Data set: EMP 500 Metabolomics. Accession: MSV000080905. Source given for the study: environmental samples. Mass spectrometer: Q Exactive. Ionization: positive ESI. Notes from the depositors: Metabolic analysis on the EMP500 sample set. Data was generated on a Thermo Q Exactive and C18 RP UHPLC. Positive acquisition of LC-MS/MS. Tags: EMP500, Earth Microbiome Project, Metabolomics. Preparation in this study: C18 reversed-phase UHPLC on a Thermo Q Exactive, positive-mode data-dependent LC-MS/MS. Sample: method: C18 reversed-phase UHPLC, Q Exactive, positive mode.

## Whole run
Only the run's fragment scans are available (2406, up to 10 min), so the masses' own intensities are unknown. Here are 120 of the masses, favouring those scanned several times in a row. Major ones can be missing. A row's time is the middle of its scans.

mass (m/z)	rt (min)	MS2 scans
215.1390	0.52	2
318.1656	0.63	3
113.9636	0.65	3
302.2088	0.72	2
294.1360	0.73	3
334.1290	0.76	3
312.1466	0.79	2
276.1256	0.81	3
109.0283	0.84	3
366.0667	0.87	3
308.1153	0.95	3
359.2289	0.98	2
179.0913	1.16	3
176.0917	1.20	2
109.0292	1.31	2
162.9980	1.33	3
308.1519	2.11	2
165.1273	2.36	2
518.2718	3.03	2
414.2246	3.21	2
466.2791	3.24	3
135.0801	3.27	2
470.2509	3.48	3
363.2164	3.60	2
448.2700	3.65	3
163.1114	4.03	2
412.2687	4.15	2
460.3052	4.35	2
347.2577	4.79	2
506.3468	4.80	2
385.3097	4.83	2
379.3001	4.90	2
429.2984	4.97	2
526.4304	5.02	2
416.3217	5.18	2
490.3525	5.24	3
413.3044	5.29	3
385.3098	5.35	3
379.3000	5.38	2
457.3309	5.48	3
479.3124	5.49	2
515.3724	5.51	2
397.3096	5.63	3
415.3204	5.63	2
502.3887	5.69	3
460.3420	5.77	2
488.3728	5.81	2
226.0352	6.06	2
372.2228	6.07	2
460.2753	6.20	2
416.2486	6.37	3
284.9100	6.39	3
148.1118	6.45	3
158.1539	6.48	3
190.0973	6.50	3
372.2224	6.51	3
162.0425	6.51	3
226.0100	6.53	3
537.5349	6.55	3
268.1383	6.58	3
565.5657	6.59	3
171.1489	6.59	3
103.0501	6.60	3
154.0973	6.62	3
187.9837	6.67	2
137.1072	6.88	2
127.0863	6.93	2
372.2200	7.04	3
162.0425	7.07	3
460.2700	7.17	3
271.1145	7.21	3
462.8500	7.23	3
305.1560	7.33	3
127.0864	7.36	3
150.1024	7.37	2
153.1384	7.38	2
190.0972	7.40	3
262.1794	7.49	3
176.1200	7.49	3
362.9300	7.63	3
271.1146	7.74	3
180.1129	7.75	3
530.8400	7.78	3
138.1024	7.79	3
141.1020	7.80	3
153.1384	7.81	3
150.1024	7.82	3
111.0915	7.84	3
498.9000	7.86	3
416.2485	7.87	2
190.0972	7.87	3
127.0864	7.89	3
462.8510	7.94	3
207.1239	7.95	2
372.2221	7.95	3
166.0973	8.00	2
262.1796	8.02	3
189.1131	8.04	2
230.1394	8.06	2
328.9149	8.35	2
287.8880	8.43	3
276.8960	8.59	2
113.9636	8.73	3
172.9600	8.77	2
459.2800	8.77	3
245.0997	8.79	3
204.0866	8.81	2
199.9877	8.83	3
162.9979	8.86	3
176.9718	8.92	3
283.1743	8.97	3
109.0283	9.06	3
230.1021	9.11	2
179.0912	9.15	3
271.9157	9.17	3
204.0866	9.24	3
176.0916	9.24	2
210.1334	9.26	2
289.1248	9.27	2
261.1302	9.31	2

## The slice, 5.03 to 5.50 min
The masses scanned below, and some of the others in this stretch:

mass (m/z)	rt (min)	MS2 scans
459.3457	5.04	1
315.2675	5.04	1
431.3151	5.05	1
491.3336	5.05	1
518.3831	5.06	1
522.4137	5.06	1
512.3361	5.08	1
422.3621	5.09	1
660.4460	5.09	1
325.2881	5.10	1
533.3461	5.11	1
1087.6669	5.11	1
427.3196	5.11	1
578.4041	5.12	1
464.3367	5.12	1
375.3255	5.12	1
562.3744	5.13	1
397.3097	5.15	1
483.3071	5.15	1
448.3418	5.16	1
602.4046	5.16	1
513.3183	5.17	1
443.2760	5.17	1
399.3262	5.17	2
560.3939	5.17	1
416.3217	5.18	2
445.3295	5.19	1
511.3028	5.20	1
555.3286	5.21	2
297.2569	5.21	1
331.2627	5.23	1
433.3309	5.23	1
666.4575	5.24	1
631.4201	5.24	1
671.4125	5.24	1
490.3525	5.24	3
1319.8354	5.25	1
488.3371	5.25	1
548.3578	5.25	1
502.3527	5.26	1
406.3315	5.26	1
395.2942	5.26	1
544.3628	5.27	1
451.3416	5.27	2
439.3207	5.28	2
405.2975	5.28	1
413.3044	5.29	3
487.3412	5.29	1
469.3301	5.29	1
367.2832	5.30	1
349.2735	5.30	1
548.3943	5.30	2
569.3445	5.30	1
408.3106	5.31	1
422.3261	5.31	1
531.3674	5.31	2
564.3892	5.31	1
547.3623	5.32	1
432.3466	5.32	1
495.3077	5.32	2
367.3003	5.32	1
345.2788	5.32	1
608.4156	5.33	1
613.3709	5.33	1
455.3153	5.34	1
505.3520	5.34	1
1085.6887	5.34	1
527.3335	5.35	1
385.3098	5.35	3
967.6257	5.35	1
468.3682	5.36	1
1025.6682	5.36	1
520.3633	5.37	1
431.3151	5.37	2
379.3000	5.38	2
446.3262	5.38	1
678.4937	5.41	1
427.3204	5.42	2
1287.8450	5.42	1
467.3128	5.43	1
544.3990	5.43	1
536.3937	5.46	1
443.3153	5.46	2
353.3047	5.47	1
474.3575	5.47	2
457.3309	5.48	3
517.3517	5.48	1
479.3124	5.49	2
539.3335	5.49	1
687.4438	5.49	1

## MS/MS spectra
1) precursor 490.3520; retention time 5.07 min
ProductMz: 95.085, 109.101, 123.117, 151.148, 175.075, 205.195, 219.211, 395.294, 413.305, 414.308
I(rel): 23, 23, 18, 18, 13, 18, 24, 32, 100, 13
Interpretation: C29H48NO5+; most likely C29H44O5 as [M+NH4]+. No structure assigned. Likely class: Prenol lipids.
Peak assignments:
- 95.085: C7H11+
- 109.101: C8H13+
- 123.117: C9H15+
- 151.148: C11H19+
- 175.075: C11H11O2+
- 205.195: C15H25+
- 219.211: C16H27+
- 395.294: C27H39O2+
- 413.305: C27H41O3+ loss of C2H7NO2

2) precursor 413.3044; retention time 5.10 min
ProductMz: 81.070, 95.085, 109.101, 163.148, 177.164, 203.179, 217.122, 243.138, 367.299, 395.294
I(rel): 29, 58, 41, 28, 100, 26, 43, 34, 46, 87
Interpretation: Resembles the [M+H]+ spectrum of Betulonic acid (C=C(C)C1CCC2(C(=O)O)CCC3(C)C(CCC4C5(C)CCC(=O)C(C)(C)C5CCC43C)C12, m/z 455.3520); the precursor differs by -C3H6. So [M+H]+ of C27H40O3. The link is tentative.
Peak assignments:
- 81.070: C6H9+
- 95.085: C7H11+
- 109.101: C8H13+
- 163.148: C12H19+
- 177.164: C13H21+
- 203.179: C15H23+
- 217.122: C14H17O2+
- 367.299: C26H39O+ loss of CH2O2
- 395.294: C27H39O2+ loss of H2O

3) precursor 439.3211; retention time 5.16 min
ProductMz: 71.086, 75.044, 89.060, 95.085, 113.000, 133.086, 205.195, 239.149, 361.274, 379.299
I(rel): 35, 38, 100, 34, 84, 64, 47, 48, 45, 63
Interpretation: The ion is C29H43O3+. A better scan would help confirm this.
Peak assignments:
- 71.086: C5H11+
- 75.044: C3H7O2+
- 95.085: C7H11+
- 205.195: C15H25+
- 361.274: C23H37O3+ loss of C6H6
- 379.299: C27H39O+ loss of C2H4O2

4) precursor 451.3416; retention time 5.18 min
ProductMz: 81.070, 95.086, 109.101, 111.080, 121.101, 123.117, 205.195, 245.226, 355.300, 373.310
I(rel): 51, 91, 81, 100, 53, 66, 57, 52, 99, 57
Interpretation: The ion is C27H47O5+.
Peak assignments:
- 81.070: C6H9+
- 95.086: C7H11+
- 109.101: C8H13+
- 111.080: C7H11O+
- 121.101: C9H13+
- 123.117: C9H15+
- 205.195: C15H25+
- 245.226: C18H29+
- 355.300: C25H39O+
- 373.310: C25H41O2+ loss of C2H6O3

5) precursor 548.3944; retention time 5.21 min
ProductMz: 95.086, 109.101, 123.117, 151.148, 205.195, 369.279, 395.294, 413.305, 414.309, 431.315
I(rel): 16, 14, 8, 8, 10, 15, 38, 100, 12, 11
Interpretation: C32H54NO6+; most likely C32H50O6 as [M+NH4]+. No structure assigned.
Peak assignments:
- 95.086: C7H11+
- 109.101: C8H13+
- 123.117: C9H15+
- 151.148: C11H19+
- 205.195: C15H25+
- 369.279: C25H37O2+
- 413.305: C27H41O3+
- 431.315: C27H43O4+
Candidates for C32H50O6 [M+NH4]+, with the chance of each:
- Phyllactone A, CCC(O)CC(=O)OC1CC2C3(C)CCCC(C)(CC)C3CCC2(C)C2CC(O)C3=C(C(=O)OC3C)C12C, p=10%
- none of these, p=90%

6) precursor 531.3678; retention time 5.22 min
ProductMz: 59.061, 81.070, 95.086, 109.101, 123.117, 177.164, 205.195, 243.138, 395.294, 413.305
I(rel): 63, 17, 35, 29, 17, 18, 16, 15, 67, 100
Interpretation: Elutes with scan 5, and the two masses fit one molecule, C32H50O6, as [M+NH4]+ there and [M+H]+ here. Tentatively Phyllactone A, CCC(O)CC(=O)OC1CC2C3(C)CCCC(C)(CC)C3CCC2(C)C2CC(O)C3=C(C(=O)OC3C)C12C or a related isomer (C32H50O6, [M+H]+).
Peak assignments:
- 81.070: C6H9+
- 95.086: C7H11+
- 109.101: C8H13+
- 123.117: C9H15+
- 177.164: C13H21+
- 205.195: C15H25+
- 243.138: C16H19O2+
- 395.294: C27H39O2+
- 413.305: C27H41O3+
Candidates for C32H50O6 [M+H]+, with the chance of each:
- Phyllactone A, CCC(O)CC(=O)OC1CC2C3(C)CCCC(C)(CC)C3CCC2(C)C2CC(O)C3=C(C(=O)OC3C)C12C, p=18%
- none of these, p=82%

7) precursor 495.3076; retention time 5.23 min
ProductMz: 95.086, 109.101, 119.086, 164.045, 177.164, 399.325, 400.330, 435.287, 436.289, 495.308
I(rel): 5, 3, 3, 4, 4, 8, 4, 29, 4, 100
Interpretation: Comes out with scan 1, and the two masses fit one molecule, C29H44O5, as [M+NH4]+ there and [M+Na]+ here. So this ion is probably C29H44NaO5+.
Peak assignments:
- 95.086: C7H11+
- 109.101: C8H13+
- 119.086: C9H11+
- 177.164: C13H21+
- 399.325: C27H43O2+ loss of C2HNaO3
- 435.287: C27H40NaO3+ loss of C2H4O2
- 495.308: C29H44NaO5+ precursor

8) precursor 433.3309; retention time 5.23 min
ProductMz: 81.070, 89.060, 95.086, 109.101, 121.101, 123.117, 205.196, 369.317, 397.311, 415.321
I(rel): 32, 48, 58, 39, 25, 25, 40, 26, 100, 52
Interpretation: The ion is C27H45O4+.
Peak assignments:
- 81.070: C6H9+
- 95.086: C7H11+
- 109.101: C8H13+
- 121.101: C9H13+
- 123.117: C9H15+
- 205.196: C15H25+
- 369.317: C26H41O+ loss of CH2O2 + H2O
- 397.311: C27H41O2+ loss of 2 H2O
- 415.321: C27H43O3+ loss of H2O

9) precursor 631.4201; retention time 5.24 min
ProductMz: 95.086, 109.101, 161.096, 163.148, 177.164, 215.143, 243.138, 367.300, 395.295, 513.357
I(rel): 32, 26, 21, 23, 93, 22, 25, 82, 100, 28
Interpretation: Tentative composition C37H59O8+.
Peak assignments:
- 95.086: C7H11+
- 109.101: C8H13+
- 161.096: C11H13O+
- 163.148: C12H19+
- 177.164: C13H21+
- 215.143: C15H19O+
- 243.138: C16H19O2+
- 367.300: C26H39O+
- 395.295: C27H39O2+
- 513.357: C32H49O5+

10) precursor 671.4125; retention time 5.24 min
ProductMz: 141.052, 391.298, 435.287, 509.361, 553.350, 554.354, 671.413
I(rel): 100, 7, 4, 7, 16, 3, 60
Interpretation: Tentative composition C37H60NaO9+.
Peak assignments:
- 141.052: C5H10NaO3+
- 509.361: C31H50NaO4+
- 671.413: C37H60NaO9+ precursor

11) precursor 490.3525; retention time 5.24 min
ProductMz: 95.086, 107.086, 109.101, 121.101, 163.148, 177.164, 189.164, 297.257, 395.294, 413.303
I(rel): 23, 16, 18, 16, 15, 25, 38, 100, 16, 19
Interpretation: The ion is C29H48NO5+.
Peak assignments:
- 95.086: C7H11+
- 107.086: C8H11+
- 109.101: C8H13+
- 121.101: C9H13+
- 163.148: C12H19+
- 177.164: C13H21+
- 189.164: C14H21+
- 297.257: C22H33+
- 395.294: C27H39O2+
- 413.303: C27H41O3+ loss of C2H7NO2

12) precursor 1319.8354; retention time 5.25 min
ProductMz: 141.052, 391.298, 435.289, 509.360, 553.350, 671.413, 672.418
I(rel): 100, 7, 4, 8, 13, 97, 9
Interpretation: Tentative composition C74H120NaO18+. Some main peaks are unassigned, so the spectrum may be mixed.

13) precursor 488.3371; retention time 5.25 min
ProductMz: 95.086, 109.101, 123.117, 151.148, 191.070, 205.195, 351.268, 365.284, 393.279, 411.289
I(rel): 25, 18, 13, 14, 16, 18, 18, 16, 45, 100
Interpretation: C29H46NO5+; most likely C29H42O5 as [M+NH4]+. No structure assigned.
Peak assignments:
- 95.086: C7H11+
- 109.101: C8H13+
- 123.117: C9H15+
- 151.148: C11H19+
- 191.070: C11H11O3+
- 205.195: C15H25+
- 351.268: C25H35O+
- 365.284: C26H37O+
- 393.279: C27H37O2+
- 411.289: C27H39O3+ loss of C2H7NO2

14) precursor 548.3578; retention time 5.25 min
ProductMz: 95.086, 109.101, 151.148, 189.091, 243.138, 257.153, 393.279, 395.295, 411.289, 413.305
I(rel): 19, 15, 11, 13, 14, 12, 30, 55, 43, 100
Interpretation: C31H50NO7+; most likely C31H46O7 as [M+NH4]+. No structure assigned.
Peak assignments:
- 95.086: C7H11+
- 109.101: C8H13+
- 151.148: C11H19+
- 189.091: C12H13O2+
- 243.138: C16H19O2+
- 257.153: C17H21O2+
- 395.295: C27H39O2+
- 411.289: C27H39O3+
- 413.305: C27H41O3+

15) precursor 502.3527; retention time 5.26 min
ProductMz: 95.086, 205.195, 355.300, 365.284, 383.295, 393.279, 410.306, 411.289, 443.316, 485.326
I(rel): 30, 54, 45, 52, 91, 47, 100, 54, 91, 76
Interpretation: The ion is C30H48NO5+.
Peak assignments:
- 95.086: C7H11+
- 205.195: C15H25+
- 355.300: C25H39O+
- 365.284: C26H37O+
- 383.295: C26H39O2+
- 393.279: C27H37O2+
- 410.306: C27H40NO2+ loss of C3H8O3
- 411.289: C27H39O3+ loss of C3H9NO2
- 443.316: C28H43O4+ loss of C2H5NO
- 485.326: C30H45O5+ loss of NH3

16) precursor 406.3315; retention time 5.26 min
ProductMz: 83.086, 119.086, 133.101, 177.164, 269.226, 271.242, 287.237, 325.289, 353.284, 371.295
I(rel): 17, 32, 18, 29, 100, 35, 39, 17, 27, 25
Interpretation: Tentative composition C25H44NO3+.
Peak assignments:
- 83.086: C6H11+
- 119.086: C9H11+
- 133.101: C10H13+
- 177.164: C13H21+
- 271.242: C20H31+
- 287.237: C20H31O+
- 325.289: C24H37+
- 353.284: C25H37O+ loss of 2 H2O + NH3
- 371.295: C25H39O2+ loss of H2O + NH3

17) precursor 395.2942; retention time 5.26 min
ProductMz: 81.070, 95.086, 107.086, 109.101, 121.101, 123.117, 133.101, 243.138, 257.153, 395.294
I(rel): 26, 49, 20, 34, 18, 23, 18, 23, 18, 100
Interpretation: Appears at about the same time as scan 2, and together they fit one molecule, C27H40O3, as [M+H]+ there and [M+H-H2O]+ here. That would make the ion C27H39O2+.
Peak assignments:
- 81.070: C6H9+
- 95.086: C7H11+
- 107.086: C8H11+
- 109.101: C8H13+
- 121.101: C9H13+
- 123.117: C9H15+
- 133.101: C10H13+
- 243.138: C16H19O2+
- 257.153: C17H21O2+
- 395.294: C27H39O2+ precursor

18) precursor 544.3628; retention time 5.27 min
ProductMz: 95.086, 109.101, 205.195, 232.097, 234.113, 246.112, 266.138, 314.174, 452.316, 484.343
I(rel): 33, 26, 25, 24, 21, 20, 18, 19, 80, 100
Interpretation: C32H50NO6+; most likely C32H49NO6 as [M+H]+. No structure assigned.
Peak assignments:
- 95.086: C7H11+
- 109.101: C8H13+
- 205.195: C15H25+
- 232.097: C13H14NO3+
- 234.113: C13H16NO3+
- 246.112: C14H16NO3+
- 266.138: C14H20NO4+
- 314.174: C19H24NO3+
- 452.316: C29H42NO3+ loss of C3H8O3
- 484.343: C30H46NO4+ loss of C2H4O2

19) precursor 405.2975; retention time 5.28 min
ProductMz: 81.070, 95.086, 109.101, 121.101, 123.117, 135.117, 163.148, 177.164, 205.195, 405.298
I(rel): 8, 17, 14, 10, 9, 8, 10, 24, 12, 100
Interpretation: The ion is C25H41O4+.
Peak assignments:
- 81.070: C6H9+
- 95.086: C7H11+
- 109.101: C8H13+
- 121.101: C9H13+
- 123.117: C9H15+
- 135.117: C10H15+
- 163.148: C12H19+
- 177.164: C13H21+
- 205.195: C15H25+
- 405.298: C25H41O4+ precursor

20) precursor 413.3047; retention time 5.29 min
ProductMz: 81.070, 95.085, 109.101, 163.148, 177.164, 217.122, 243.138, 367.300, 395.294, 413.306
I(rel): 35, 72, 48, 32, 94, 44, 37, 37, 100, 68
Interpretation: The ion is C27H41O3+.
Peak assignments:
- 81.070: C6H9+
- 95.085: C7H11+
- 109.101: C8H13+
- 163.148: C12H19+
- 177.164: C13H21+
- 217.122: C14H17O2+
- 243.138: C16H19O2+
- 367.300: C26H39O+ loss of CH2O2
- 395.294: C27H39O2+ loss of H2O
- 413.306: C27H41O3+ precursor

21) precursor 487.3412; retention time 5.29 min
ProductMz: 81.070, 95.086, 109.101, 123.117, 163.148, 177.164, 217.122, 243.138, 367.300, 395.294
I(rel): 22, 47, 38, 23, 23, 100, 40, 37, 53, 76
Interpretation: The ion is C30H47O5+.
Peak assignments:
- 81.070: C6H9+
- 95.086: C7H11+
- 109.101: C8H13+
- 123.117: C9H15+
- 163.148: C12H19+
- 177.164: C13H21+
- 217.122: C14H17O2+
- 243.138: C16H19O2+
- 367.300: C26H39O+
- 395.294: C27H39O2+ loss of C3H8O3

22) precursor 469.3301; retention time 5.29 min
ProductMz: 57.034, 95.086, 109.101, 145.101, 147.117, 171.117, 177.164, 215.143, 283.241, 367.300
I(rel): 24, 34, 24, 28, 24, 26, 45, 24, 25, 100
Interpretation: The ion is C30H45O4+. May be an in-source fragment.
Peak assignments:
- 57.034: C3H5O+
- 95.086: C7H11+
- 109.101: C8H13+
- 145.101: C11H13+
- 147.117: C11H15+
- 171.117: C13H15+
- 177.164: C13H21+
- 215.143: C15H19O+
- 283.241: C21H31+
- 367.300: C26H39O+

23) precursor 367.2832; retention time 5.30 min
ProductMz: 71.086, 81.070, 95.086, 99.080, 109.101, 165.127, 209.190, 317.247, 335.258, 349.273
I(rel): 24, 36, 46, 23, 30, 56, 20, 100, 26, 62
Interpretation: The ion is C22H39O4+.
Peak assignments:
- 71.086: C5H11+
- 81.070: C6H9+
- 95.086: C7H11+
- 99.080: C6H11O+
- 109.101: C8H13+
- 165.127: C11H17O+
- 209.190: C14H25O+
- 317.247: C21H33O2+
- 335.258: C21H35O3+ loss of CH4O
- 349.273: C22H37O3+ loss of H2O

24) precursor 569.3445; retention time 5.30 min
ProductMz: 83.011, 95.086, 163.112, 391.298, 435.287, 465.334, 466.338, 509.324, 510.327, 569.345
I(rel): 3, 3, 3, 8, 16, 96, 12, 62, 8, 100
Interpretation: C32H50NaO7+; most likely C32H50O7 as [M+Na]+. No structure assigned.
Peak assignments:
- 435.287: C27H40NaO3+
- 465.334: C29H46NaO3+
- 509.324: C30H46NaO5+ loss of C2H4O2
- 569.345: C32H50NaO7+ precursor

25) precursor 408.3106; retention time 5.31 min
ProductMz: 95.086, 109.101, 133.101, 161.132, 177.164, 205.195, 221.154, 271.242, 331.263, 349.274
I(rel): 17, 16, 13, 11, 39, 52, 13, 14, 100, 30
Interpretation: C24H42NO4+; most likely C24H38O4 as [M+NH4]+. No structure assigned.
Peak assignments:
- 95.086: C7H11+
- 109.101: C8H13+
- 133.101: C10H13+
- 161.132: C12H17+
- 177.164: C13H21+
- 205.195: C15H25+
- 221.154: C14H21O2+
- 271.242: C20H31+
- 331.263: C22H35O2+ loss of C2H7NO2
- 349.274: C22H37O3+ loss of C2H5NO

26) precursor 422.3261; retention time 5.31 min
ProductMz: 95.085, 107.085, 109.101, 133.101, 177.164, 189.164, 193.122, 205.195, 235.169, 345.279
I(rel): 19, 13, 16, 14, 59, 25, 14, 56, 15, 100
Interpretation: The ion is C25H44NO4+.
Peak assignments:
- 95.085: C7H11+
- 107.085: C8H11+
- 109.101: C8H13+
- 133.101: C10H13+
- 177.164: C13H21+
- 189.164: C14H21+
- 193.122: C12H17O2+
- 205.195: C15H25+
- 235.169: C15H23O2+
- 345.279: C23H37O2+ loss of C2H7NO2

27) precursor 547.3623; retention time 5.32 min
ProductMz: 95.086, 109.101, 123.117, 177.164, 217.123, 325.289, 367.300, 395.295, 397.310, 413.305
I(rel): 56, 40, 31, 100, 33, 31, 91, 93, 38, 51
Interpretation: Comes out with scan 24, and the two masses fit one molecule, C32H50O7, as [M+Na]+ there and [M+H]+ here. So this ion is probably C32H51O7+.
Peak assignments:
- 95.086: C7H11+
- 109.101: C8H13+
- 123.117: C9H15+
- 177.164: C13H21+
- 217.123: C14H17O2+
- 325.289: C24H37+
- 367.300: C26H39O+
- 395.295: C27H39O2+
- 397.310: C27H41O2+
- 413.305: C27H41O3+

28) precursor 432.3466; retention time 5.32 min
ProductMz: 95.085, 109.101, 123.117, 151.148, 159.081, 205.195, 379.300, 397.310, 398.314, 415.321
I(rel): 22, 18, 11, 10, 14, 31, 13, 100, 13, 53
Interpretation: The ion is C27H46NO3+.
Peak assignments:
- 95.085: C7H11+
- 109.101: C8H13+
- 123.117: C9H15+
- 151.148: C11H19+
- 159.081: C11H11O+
- 205.195: C15H25+
- 379.300: C27H39O+ loss of 2 H2O + NH3
- 397.310: C27H41O2+ loss of H2O + NH3
- 415.321: C27H43O3+ loss of NH3

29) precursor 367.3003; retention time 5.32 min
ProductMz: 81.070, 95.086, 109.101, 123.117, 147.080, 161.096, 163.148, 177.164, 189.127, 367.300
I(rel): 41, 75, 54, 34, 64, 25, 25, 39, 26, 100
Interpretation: The ion is C26H39O+.
Peak assignments:
- 81.070: C6H9+
- 95.086: C7H11+
- 109.101: C8H13+
- 123.117: C9H15+
- 147.080: C10H11O+
- 161.096: C11H13O+
- 163.148: C12H19+
- 177.164: C13H21+
- 189.127: C13H17O+
- 367.300: C26H39O+ precursor

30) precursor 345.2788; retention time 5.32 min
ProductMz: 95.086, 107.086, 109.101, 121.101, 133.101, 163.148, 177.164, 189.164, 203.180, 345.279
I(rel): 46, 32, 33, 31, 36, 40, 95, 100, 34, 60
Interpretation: The ion is C23H37O2+.
Peak assignments:
- 95.086: C7H11+
- 107.086: C8H11+
- 109.101: C8H13+
- 121.101: C9H13+
- 133.101: C10H13+
- 163.148: C12H19+
- 177.164: C13H21+
- 189.164: C14H21+
- 203.180: C15H23+
- 345.279: C23H37O2+ precursor

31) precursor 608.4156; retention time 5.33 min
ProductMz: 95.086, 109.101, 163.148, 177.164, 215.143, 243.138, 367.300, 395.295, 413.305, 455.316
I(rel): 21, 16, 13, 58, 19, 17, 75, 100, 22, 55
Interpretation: C34H58NO8+; most likely C34H54O8 as [M+NH4]+. No structure assigned.
Peak assignments:
- 95.086: C7H11+
- 109.101: C8H13+
- 163.148: C12H19+
- 177.164: C13H21+
- 215.143: C15H19O+
- 243.138: C16H19O2+
- 367.300: C26H39O+
- 413.305: C27H41O3+

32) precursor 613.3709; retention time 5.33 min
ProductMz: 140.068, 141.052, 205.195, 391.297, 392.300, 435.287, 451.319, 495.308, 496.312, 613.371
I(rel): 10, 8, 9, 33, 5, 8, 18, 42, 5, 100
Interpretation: Elutes with scan 31, and together they fit one molecule, C34H54O8, as [M+NH4]+ there and [M+Na]+ here. That would make the ion C34H54NaO8+.
Peak assignments:
- 141.052: C5H10NaO3+
- 205.195: C15H25+
- 391.297: C26H40NaO+
- 435.287: C27H40NaO3+
- 451.319: C28H44NaO3+
- 613.371: C34H54NaO8+ precursor

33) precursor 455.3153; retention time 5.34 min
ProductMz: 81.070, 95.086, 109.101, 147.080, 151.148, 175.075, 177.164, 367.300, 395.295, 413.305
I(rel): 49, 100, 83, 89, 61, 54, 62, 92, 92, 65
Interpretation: The ion is C29H43O4+.
Peak assignments:
- 81.070: C6H9+
- 95.086: C7H11+
- 109.101: C8H13+
- 147.080: C10H11O+
- 151.148: C11H19+
- 175.075: C11H11O2+
- 177.164: C13H21+
- 367.300: C26H39O+ loss of C3H4O3
- 395.295: C27H39O2+ loss of C2H4O2
- 413.305: C27H41O3+ loss of C2H2O

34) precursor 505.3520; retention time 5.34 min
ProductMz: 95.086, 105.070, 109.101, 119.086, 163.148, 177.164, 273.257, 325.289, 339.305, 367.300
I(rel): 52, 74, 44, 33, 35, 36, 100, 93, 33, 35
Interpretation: C30H49O6+; most likely C30H48O6 as [M+H]+. No structure assigned.
Peak assignments:
- 95.086: C7H11+
- 105.070: C8H9+
- 109.101: C8H13+
- 119.086: C9H11+
- 163.148: C12H19+
- 177.164: C13H21+
- 273.257: C20H33+
- 325.289: C24H37+
- 339.305: C25H39+
- 367.300: C26H39O+

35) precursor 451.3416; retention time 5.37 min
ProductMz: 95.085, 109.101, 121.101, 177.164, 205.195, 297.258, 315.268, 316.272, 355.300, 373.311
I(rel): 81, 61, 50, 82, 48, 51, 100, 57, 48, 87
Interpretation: Tentative composition C27H47O5+.
Peak assignments:
- 95.085: C7H11+
- 109.101: C8H13+
- 121.101: C9H13+
- 177.164: C13H21+
- 205.195: C15H25+
- 315.268: C22H35O+
- 355.300: C25H39O+
- 373.311: C25H41O2+ loss of C2H6O3

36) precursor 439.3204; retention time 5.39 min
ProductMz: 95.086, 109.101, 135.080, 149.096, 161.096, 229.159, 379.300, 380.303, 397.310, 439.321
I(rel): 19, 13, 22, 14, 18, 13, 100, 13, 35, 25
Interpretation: Tentative composition C29H43O3+.
Peak assignments:
- 95.086: C7H11+
- 109.101: C8H13+
- 135.080: C9H11O+
- 149.096: C10H13O+
- 161.096: C11H13O+
- 229.159: C16H21O+
- 379.300: C27H39O+ loss of C2H4O2
- 397.310: C27H41O2+ loss of C2H2O
- 439.321: C29H43O3+ precursor

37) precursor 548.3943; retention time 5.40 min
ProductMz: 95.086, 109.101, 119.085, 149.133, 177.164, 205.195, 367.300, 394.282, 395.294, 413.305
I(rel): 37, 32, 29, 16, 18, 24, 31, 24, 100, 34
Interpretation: Appears at about the same time as scan 6, and the two masses fit one molecule, C32H50O6, as [M+H]+ there and [M+NH4]+ here. So this ion is probably C32H54NO6+.
Peak assignments:
- 95.086: C7H11+
- 109.101: C8H13+
- 119.085: C9H11+
- 149.133: C11H17+
- 177.164: C13H21+
- 205.195: C15H25+
- 367.300: C26H39O+
- 413.305: C27H41O3+
Candidates for C32H50O6 [M+NH4]+, with the chance of each:
- Phyllactone A, CCC(O)CC(=O)OC1CC2C3(C)CCCC(C)(CC)C3CCC2(C)C2CC(O)C3=C(C(=O)OC3C)C12C, p=10%
- none of these, p=90%

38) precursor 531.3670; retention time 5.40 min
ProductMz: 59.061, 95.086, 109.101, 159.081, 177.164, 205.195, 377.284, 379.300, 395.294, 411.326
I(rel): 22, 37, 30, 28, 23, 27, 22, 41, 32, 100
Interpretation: Comes out with scan 5, and together they fit one molecule, C32H50O6, as [M+NH4]+ there and [M+H]+ here. That would make the ion C32H51O6+.
Peak assignments:
- 95.086: C7H11+
- 109.101: C8H13+
- 159.081: C11H11O+
- 177.164: C13H21+
- 205.195: C15H25+
- 379.300: C27H39O+
- 395.294: C27H39O2+
- 411.326: C28H43O2+
Candidates for C32H50O6 [M+H]+, with the chance of each:
- CCC1(C)CCCC2(C)C1CCC1(C)C2CC(OC(C)=O)C2(C)C(C(C)=O)C(C(C)=O)C(OC(C)=O)CC12 (in silico), p=6%
- CCC(=O)OC1CC2C3(C)CCC4C(C)(CC)CCCC4(C)C3CC(OC(C)=O)C2(C)C(C=O)C1C(C)=O, p=4%
- none of these, p=90%

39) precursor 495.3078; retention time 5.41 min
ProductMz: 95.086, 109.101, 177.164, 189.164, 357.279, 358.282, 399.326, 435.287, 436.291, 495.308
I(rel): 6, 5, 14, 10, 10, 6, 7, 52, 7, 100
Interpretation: This mass peaks at the same time as that of scan 1, and together they fit one molecule, C29H44O5, as [M+NH4]+ there and [M+Na]+ here. That would make the ion C29H44NaO5+.
Peak assignments:
- 95.086: C7H11+
- 109.101: C8H13+
- 177.164: C13H21+
- 189.164: C14H21+
- 357.279: C24H37O2+
- 399.326: C27H43O2+ loss of C2HNaO3
- 435.287: C27H40NaO3+ loss of C2H4O2
- 495.308: C29H44NaO5+ precursor

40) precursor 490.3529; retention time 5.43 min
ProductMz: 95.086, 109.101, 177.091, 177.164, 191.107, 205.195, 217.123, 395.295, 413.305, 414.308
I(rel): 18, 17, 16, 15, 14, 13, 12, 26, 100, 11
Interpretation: C29H48NO5+; most likely C29H44O5 as [M+NH4]+. No structure assigned. Likely class: Prenol lipids.
Peak assignments:
- 95.086: C7H11+
- 109.101: C8H13+
- 177.091: C11H13O2+
- 177.164: C13H21+
- 191.107: C12H15O2+
- 205.195: C15H25+
- 217.123: C14H17O2+
- 395.295: C27H39O2+
- 413.305: C27H41O3+ loss of C2H7NO2

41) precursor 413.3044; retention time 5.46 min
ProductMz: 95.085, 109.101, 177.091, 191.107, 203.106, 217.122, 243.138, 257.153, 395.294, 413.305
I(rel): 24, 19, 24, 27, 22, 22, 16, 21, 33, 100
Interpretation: The ion is C27H41O3+.
Peak assignments:
- 95.085: C7H11+
- 109.101: C8H13+
- 177.091: C11H13O2+
- 191.107: C12H15O2+
- 203.106: C13H15O2+
- 217.122: C14H17O2+
- 243.138: C16H19O2+
- 257.153: C17H21O2+
- 395.294: C27H39O2+ loss of H2O
- 413.305: C27H41O3+ precursor

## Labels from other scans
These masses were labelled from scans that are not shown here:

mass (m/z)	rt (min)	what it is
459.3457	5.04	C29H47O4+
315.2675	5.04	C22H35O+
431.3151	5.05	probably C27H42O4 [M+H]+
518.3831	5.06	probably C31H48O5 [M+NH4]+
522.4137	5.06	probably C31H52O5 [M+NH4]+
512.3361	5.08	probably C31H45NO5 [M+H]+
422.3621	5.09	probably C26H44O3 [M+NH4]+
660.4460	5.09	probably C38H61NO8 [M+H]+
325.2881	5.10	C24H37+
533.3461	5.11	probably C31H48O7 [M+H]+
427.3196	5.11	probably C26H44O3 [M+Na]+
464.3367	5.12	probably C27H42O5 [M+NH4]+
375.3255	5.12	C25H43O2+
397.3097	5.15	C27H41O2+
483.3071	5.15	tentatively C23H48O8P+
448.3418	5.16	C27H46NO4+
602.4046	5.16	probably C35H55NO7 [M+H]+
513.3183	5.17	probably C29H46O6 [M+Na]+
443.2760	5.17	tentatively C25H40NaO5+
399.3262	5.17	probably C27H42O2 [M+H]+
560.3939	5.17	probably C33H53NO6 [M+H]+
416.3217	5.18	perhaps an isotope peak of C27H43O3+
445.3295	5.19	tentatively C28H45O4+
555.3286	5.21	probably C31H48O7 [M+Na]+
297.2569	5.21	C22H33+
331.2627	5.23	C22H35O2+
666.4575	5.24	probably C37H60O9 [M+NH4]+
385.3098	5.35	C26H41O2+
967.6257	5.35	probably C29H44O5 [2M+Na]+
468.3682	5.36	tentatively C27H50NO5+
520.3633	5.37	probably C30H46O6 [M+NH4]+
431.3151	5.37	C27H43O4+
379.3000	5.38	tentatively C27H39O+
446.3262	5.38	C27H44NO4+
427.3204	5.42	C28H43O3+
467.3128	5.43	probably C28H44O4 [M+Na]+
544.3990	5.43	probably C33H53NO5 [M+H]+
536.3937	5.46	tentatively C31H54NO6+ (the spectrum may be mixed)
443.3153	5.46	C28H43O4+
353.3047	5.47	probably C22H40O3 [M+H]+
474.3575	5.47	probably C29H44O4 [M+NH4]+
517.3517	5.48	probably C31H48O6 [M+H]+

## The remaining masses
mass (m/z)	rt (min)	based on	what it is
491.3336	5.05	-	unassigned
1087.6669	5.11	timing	probably [2M+Na]+ of the molecule that gives 533.3461 (C31H48O7)
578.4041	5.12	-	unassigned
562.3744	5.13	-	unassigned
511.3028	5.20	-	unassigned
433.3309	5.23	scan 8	C27H45O4+
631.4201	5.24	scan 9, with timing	probably [M+H-H2O]+ of the molecule that gives 666.4575 (C37H60O9)
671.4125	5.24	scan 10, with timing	probably [M+Na]+ of the molecule that gives 666.4575 (C37H60O9)
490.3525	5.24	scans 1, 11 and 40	probably C29H44O5 [M+NH4]+
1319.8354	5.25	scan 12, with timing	probably [2M+Na]+ of the molecule that gives 666.4575 (C37H60O9)
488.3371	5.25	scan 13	probably C29H42O5 [M+NH4]+
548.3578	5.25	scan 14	probably C31H46O7 [M+NH4]+
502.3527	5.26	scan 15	C30H48NO5+
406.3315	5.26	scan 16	tentatively C25H44NO3+
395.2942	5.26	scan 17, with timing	probably [M+H-H2O]+ of the molecule that gives 413.3044 (C27H40O3)
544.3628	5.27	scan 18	probably C32H49NO6 [M+H]+
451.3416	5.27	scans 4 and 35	C27H47O5+
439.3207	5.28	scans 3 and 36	probably C29H43O3+
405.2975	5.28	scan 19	C25H41O4+
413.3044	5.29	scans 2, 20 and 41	probably C27H40O3 [M+H]+
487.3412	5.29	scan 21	C30H47O5+
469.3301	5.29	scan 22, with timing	probably [M+H-2H2O]+ of the molecule that gives 505.3520 (C30H48O6)
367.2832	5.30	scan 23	C22H39O4+
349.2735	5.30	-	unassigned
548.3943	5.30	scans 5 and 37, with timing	probably [M+NH4]+ of the molecule that gives 531.3674 (tentatively Phyllactone A or an isomer)
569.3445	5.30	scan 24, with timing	probably [M+Na]+ of the molecule that gives 547.3623 (C32H50O7)
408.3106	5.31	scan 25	probably C24H38O4 [M+NH4]+
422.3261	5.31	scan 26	C25H44NO4+
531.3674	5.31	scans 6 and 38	tentatively Phyllactone A or an isomer, C32H50O6 [M+H]+
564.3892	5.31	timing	probably [M+NH4]+ of the molecule that gives 547.3623 (C32H50O7)
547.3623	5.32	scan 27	probably C32H50O7 [M+H]+
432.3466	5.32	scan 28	C27H46NO3+
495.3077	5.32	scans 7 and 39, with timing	probably [M+Na]+ of the molecule that gives 490.3525 (C29H44O5)
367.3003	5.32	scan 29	C26H39O+
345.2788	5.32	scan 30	C23H37O2+
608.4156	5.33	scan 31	probably C34H54O8 [M+NH4]+
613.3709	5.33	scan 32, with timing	probably [M+Na]+ of the molecule that gives 608.4156 (C34H54O8)
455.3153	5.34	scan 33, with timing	probably [M+H-H2O]+ of the molecule that gives 967.6257 (C29H44O5)
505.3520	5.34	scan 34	probably C30H48O6 [M+H]+
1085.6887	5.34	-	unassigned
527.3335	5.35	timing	probably [M+Na]+ of the molecule that gives 505.3520 (C30H48O6)
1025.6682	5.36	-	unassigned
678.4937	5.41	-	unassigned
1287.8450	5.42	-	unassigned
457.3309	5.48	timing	probably [M+H]+ of the molecule that gives 474.3575 (C29H44O4)
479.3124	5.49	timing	probably [M+Na]+ of the molecule that gives 474.3575 (C29H44O4)
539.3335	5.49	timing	probably [M+Na]+ of the molecule that gives 517.3517 (C31H48O6)
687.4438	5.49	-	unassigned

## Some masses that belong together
- At 5.11 min, 2 masses probably come from one molecule, C31H48O7: 533.3461 [M+H]+ and 1087.6669 [2M+Na]+.
- At 5.24 min, 4 masses probably come from one molecule, C37H60O9: 666.4575 [M+NH4]+, 671.4125 [M+Na]+, 631.4201 [M+H-H2O]+ and 1319.8354 [2M+Na]+.
- At 5.24 min, 2 masses probably come from one molecule, C29H44O5: 490.3525 [M+NH4]+ and 495.3077 [M+Na]+.
- At 5.29 min, 2 masses probably come from one molecule, C27H40O3: 413.3044 [M+H]+ and 395.2942 [M+H-H2O]+.
- At 5.31 min, 2 masses probably come from one molecule, tentatively Phyllactone A or an isomer (C32H50O6): 531.3674 [M+H]+ and 548.3943 [M+NH4]+.
- At 5.32 min, 3 masses probably come from one molecule, C32H50O7: 547.3623 [M+H]+, 569.3445 [M+Na]+ and 564.3892 [M+NH4]+.
- At 5.33 min, 2 masses probably come from one molecule, C34H54O8: 608.4156 [M+NH4]+ and 613.3709 [M+Na]+.
- At 5.34 min, 3 masses probably come from one molecule, C30H48O6: 505.3520 [M+H]+, 527.3335 [M+Na]+ and 469.3301 [M+H-2H2O]+.
- At 5.35 min, 2 masses probably come from one molecule, C29H44O5: 967.6257 [2M+Na]+ and 455.3153 [M+H-H2O]+.
- At 5.47 min, 3 masses probably come from one molecule, C29H44O4: 474.3575 [M+NH4]+, 457.3309 [M+H]+ and 479.3124 [M+Na]+.
- At 5.48 min, 2 masses probably come from one molecule, C31H48O6: 517.3517 [M+H]+ and 539.3335 [M+Na]+.